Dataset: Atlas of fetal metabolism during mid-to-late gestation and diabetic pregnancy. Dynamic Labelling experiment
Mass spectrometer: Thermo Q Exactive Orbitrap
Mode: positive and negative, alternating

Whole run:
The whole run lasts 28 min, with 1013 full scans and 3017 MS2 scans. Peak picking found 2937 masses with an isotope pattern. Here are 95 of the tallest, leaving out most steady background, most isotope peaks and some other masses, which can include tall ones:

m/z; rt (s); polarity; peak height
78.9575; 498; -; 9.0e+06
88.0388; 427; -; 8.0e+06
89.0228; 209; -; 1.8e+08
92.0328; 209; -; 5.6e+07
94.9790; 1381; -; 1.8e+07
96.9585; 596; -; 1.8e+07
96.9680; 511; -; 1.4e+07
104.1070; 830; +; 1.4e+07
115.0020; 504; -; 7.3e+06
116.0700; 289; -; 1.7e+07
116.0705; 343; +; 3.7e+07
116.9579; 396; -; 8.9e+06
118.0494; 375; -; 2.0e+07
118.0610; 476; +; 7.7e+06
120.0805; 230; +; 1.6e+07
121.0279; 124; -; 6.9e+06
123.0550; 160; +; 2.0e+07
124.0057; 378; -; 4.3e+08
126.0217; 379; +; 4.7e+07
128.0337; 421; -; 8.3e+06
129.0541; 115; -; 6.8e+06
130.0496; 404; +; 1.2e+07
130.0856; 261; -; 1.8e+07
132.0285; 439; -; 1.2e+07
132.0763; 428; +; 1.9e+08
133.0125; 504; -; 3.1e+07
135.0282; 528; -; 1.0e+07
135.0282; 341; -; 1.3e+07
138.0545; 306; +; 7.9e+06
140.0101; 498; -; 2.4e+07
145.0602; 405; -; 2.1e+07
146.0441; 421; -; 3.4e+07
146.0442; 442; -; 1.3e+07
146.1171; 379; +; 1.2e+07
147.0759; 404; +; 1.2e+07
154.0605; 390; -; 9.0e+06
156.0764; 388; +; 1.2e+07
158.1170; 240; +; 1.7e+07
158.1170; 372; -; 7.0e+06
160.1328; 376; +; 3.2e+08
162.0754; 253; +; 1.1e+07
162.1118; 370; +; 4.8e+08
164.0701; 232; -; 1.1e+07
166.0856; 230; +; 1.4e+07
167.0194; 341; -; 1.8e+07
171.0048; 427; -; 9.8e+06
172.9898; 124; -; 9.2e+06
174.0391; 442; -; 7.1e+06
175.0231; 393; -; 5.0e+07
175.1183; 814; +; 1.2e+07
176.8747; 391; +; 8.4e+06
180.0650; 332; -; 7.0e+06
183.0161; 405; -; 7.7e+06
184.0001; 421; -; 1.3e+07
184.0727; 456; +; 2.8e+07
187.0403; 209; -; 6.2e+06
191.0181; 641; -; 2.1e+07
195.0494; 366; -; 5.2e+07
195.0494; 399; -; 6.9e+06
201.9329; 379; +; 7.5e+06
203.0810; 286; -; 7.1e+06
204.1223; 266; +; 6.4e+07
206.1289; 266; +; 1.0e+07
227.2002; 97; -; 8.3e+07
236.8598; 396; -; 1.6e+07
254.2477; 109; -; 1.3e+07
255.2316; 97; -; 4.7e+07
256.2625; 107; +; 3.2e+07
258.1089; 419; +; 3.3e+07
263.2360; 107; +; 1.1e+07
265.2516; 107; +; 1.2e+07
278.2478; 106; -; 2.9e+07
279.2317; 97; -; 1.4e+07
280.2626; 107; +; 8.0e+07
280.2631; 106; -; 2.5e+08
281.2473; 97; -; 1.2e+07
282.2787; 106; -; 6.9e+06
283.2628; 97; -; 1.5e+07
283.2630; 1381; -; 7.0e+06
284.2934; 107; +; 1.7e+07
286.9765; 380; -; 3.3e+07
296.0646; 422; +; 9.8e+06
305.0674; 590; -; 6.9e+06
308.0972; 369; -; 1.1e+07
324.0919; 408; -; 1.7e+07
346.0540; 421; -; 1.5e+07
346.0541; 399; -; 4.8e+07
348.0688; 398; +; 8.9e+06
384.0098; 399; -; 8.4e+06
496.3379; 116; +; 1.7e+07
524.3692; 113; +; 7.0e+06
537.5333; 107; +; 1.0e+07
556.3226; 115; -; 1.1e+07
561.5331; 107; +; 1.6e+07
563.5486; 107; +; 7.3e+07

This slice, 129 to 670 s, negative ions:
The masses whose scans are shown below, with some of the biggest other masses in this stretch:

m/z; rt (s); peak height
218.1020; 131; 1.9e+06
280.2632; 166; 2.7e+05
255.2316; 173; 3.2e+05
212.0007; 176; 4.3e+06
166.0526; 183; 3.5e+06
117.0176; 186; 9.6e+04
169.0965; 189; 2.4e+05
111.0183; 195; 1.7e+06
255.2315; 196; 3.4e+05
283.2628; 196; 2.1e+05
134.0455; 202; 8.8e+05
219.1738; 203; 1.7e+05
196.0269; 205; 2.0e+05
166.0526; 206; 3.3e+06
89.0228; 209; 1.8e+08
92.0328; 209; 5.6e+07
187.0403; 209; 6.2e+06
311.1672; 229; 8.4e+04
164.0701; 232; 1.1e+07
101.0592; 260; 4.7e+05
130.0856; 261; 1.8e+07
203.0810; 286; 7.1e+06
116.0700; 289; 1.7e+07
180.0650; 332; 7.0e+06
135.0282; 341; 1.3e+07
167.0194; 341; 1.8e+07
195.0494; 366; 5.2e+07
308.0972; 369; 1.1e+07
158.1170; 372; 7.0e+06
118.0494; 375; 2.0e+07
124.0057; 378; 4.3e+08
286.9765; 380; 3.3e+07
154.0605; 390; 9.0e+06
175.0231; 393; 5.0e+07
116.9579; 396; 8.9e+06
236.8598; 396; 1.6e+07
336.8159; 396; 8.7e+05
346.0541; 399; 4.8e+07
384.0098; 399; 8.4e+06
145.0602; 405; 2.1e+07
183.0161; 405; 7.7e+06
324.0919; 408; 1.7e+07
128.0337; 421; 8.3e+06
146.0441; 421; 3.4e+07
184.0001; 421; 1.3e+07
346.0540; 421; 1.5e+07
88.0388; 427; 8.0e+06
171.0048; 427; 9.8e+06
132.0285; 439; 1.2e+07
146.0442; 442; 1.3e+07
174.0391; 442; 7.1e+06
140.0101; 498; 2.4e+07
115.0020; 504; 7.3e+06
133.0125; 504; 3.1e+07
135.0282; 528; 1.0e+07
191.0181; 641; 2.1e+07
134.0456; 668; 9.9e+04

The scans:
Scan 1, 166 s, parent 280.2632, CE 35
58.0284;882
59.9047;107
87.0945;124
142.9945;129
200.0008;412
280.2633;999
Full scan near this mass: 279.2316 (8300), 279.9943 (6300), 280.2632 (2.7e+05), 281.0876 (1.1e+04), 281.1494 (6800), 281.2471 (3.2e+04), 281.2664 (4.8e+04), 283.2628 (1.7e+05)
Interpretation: Tentative composition C18H34NO-.

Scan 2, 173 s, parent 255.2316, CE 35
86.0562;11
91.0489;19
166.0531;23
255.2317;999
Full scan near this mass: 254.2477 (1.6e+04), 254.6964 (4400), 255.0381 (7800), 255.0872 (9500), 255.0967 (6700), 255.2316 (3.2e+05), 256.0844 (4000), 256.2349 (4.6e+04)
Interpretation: Tentative composition C16H31O2-.

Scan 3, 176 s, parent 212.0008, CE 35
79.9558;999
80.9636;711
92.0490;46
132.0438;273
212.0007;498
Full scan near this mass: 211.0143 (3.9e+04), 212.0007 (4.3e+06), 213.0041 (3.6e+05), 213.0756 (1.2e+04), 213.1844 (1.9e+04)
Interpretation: The ion is C8H6NO4S-. A better scan would help confirm this. Some main peaks are unassigned, so the spectrum may be mixed.

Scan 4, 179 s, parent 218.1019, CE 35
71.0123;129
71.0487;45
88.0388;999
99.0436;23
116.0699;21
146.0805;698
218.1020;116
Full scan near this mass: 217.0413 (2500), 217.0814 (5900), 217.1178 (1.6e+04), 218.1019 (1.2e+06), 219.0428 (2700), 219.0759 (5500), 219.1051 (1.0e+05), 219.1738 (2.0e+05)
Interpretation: Best structure, with high confidence: pantothenic acid, CC(C)(CO)C(O)C(=O)NCCC(=O)O (C9H17NO5, [M-H]-).

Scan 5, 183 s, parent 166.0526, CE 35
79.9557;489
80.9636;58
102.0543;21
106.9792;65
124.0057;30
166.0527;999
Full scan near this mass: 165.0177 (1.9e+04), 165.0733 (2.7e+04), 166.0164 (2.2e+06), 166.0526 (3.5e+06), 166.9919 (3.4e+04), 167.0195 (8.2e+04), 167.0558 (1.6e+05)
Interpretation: Reads as inorganic or metal-containing ion. A better scan would help confirm this.

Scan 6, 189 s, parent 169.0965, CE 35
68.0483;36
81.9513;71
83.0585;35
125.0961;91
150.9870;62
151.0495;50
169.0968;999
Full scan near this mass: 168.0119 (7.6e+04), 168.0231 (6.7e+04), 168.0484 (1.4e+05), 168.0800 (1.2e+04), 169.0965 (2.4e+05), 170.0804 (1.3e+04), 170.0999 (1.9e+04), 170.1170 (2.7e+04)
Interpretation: Tentative composition C8H13N2O2-. Another ion of the same compound would help confirm this.

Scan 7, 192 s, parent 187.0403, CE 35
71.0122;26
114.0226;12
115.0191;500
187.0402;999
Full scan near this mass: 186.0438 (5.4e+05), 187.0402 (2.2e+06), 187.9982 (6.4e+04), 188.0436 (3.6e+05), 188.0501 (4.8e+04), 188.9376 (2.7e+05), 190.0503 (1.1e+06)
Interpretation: Tentative formulas, best first: C11H7O3- 0.13.

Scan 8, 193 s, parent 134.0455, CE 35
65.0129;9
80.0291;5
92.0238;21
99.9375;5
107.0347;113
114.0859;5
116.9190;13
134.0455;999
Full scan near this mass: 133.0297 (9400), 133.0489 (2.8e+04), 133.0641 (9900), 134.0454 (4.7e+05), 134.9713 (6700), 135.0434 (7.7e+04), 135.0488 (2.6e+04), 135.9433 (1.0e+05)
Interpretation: Tentative formulas, best first: C4H8NO4- 0.30. Neutral losses: HCN to 107.0347. Low-mass fragments fit 107.0347 C3H7O4-.

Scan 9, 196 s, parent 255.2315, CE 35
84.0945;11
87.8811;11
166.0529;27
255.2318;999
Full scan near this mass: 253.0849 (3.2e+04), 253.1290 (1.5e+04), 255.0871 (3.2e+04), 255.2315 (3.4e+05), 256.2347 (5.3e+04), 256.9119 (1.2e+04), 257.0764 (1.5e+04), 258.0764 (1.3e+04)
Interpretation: The ion is C16H31O2-.

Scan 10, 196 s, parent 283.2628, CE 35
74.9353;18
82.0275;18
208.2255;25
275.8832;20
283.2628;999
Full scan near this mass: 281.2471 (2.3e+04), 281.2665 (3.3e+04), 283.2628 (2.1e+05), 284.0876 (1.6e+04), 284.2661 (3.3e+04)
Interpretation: The ion is C18H35O2-.

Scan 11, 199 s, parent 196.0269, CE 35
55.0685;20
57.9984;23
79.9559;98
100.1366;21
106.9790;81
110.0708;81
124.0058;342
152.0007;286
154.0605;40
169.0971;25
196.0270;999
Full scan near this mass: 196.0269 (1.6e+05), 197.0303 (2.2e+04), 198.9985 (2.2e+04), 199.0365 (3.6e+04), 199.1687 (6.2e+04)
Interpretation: The ion is C5H10NO5S-.

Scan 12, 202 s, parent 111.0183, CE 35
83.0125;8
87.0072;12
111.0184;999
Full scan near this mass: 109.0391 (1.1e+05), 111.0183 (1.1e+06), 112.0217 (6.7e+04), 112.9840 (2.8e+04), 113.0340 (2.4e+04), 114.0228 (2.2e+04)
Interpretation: Reads as inorganic or metal-containing ion. A better scan would help confirm this.

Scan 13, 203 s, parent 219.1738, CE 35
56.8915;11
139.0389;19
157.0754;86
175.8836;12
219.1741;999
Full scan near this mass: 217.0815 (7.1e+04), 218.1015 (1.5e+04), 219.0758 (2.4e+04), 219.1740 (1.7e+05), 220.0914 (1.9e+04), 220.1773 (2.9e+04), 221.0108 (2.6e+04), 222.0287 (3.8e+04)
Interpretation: Tentative composition C15H23O-.

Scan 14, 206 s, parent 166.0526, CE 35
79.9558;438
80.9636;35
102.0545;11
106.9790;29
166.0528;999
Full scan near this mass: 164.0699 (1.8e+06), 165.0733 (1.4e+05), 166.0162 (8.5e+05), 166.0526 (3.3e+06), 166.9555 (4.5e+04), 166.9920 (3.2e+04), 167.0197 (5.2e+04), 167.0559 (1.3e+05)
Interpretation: Reads as inorganic or metal-containing ion. A better scan would help confirm this.

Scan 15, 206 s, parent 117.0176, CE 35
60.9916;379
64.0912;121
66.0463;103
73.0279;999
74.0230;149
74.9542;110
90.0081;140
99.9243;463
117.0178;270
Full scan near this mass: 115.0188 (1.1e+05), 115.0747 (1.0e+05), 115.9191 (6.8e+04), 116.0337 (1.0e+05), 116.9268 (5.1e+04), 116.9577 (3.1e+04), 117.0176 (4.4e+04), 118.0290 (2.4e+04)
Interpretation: Reads as inorganic or metal-containing ion. A better scan would help confirm this. The spectrum may be mixed.

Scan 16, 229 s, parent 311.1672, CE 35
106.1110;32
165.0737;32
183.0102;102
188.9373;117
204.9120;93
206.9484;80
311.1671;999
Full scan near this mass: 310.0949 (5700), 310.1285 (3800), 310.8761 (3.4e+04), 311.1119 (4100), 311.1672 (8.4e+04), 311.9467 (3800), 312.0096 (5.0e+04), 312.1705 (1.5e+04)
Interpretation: Likely formula C17H28O3S ([M-H]-, ion C17H27O3S-).

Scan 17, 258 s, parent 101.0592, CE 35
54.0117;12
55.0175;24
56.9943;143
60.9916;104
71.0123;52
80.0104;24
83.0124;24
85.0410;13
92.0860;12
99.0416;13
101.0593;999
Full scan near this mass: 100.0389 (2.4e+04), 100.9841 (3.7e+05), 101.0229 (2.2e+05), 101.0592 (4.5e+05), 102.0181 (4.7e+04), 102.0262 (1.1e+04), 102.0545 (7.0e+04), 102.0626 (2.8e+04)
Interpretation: Low-mass fragments fit 85.0410 C3H5N2O-. The spectrum may be mixed.

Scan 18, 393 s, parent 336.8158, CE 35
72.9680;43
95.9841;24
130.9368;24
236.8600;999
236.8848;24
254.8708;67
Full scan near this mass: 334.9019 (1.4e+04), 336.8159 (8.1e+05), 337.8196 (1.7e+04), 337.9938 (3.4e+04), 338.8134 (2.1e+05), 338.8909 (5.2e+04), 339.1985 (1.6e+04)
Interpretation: Reads as inorganic or metal-containing ion.

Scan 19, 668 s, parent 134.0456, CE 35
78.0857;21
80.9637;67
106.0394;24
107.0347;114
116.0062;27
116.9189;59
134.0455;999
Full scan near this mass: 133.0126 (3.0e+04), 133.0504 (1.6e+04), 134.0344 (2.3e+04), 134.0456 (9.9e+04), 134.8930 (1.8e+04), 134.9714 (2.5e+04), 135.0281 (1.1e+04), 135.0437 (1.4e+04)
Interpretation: Tentative composition C4H8NO4-.

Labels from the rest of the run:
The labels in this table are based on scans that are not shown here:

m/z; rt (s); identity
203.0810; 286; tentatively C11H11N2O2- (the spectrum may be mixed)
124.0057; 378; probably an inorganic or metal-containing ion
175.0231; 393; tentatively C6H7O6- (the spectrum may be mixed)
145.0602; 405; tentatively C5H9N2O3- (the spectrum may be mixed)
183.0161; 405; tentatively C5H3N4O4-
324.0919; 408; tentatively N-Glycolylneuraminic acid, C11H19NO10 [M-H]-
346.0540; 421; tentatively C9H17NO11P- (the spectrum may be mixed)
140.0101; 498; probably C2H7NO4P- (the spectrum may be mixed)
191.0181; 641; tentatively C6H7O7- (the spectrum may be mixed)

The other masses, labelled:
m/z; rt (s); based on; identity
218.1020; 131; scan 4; likely pantothenic acid, C9H17NO5 [M-H]-
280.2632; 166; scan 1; tentatively C18H34NO-
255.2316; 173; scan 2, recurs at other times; tentatively C16H31O2- (perhaps background, or a peak's tail)
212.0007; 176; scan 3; probably C8H6NO4S- (the spectrum may be mixed)
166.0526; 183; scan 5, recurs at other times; probably an inorganic or metal-containing ion (perhaps background, or a peak's tail)
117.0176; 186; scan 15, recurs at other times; probably an inorganic or metal-containing ion (perhaps background, or a peak's tail)
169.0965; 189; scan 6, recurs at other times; tentatively C8H13N2O2- (perhaps background, or a peak's tail)
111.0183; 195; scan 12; probably an inorganic or metal-containing ion
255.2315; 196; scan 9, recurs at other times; probably C16H31O2- (perhaps background, or a peak's tail)
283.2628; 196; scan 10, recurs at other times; probably C18H35O2- (perhaps background, or a peak's tail)
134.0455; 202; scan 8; unlabelled
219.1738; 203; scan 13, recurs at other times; tentatively C15H23O- (perhaps background, or a peak's tail)
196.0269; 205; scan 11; probably C5H10NO5S-
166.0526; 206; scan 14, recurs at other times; probably an inorganic or metal-containing ion (perhaps background, or a peak's tail)
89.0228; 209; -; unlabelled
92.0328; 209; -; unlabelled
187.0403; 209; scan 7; unlabelled
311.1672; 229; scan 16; probably C17H28O3S [M-H]-
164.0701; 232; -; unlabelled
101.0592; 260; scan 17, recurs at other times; unlabelled (perhaps background, or a peak's tail)
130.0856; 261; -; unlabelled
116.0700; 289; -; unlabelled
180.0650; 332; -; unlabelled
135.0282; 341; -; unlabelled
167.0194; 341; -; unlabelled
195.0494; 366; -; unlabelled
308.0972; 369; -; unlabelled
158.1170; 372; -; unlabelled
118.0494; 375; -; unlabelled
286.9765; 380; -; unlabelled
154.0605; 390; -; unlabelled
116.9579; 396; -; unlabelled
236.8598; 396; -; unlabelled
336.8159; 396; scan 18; probably an inorganic or metal-containing ion
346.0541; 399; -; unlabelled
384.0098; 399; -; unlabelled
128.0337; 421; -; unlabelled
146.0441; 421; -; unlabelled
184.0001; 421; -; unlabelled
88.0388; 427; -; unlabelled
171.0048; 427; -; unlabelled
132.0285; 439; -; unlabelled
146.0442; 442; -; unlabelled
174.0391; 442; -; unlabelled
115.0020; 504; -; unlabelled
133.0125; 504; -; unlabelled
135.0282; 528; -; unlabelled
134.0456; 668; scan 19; tentatively C4H8NO4-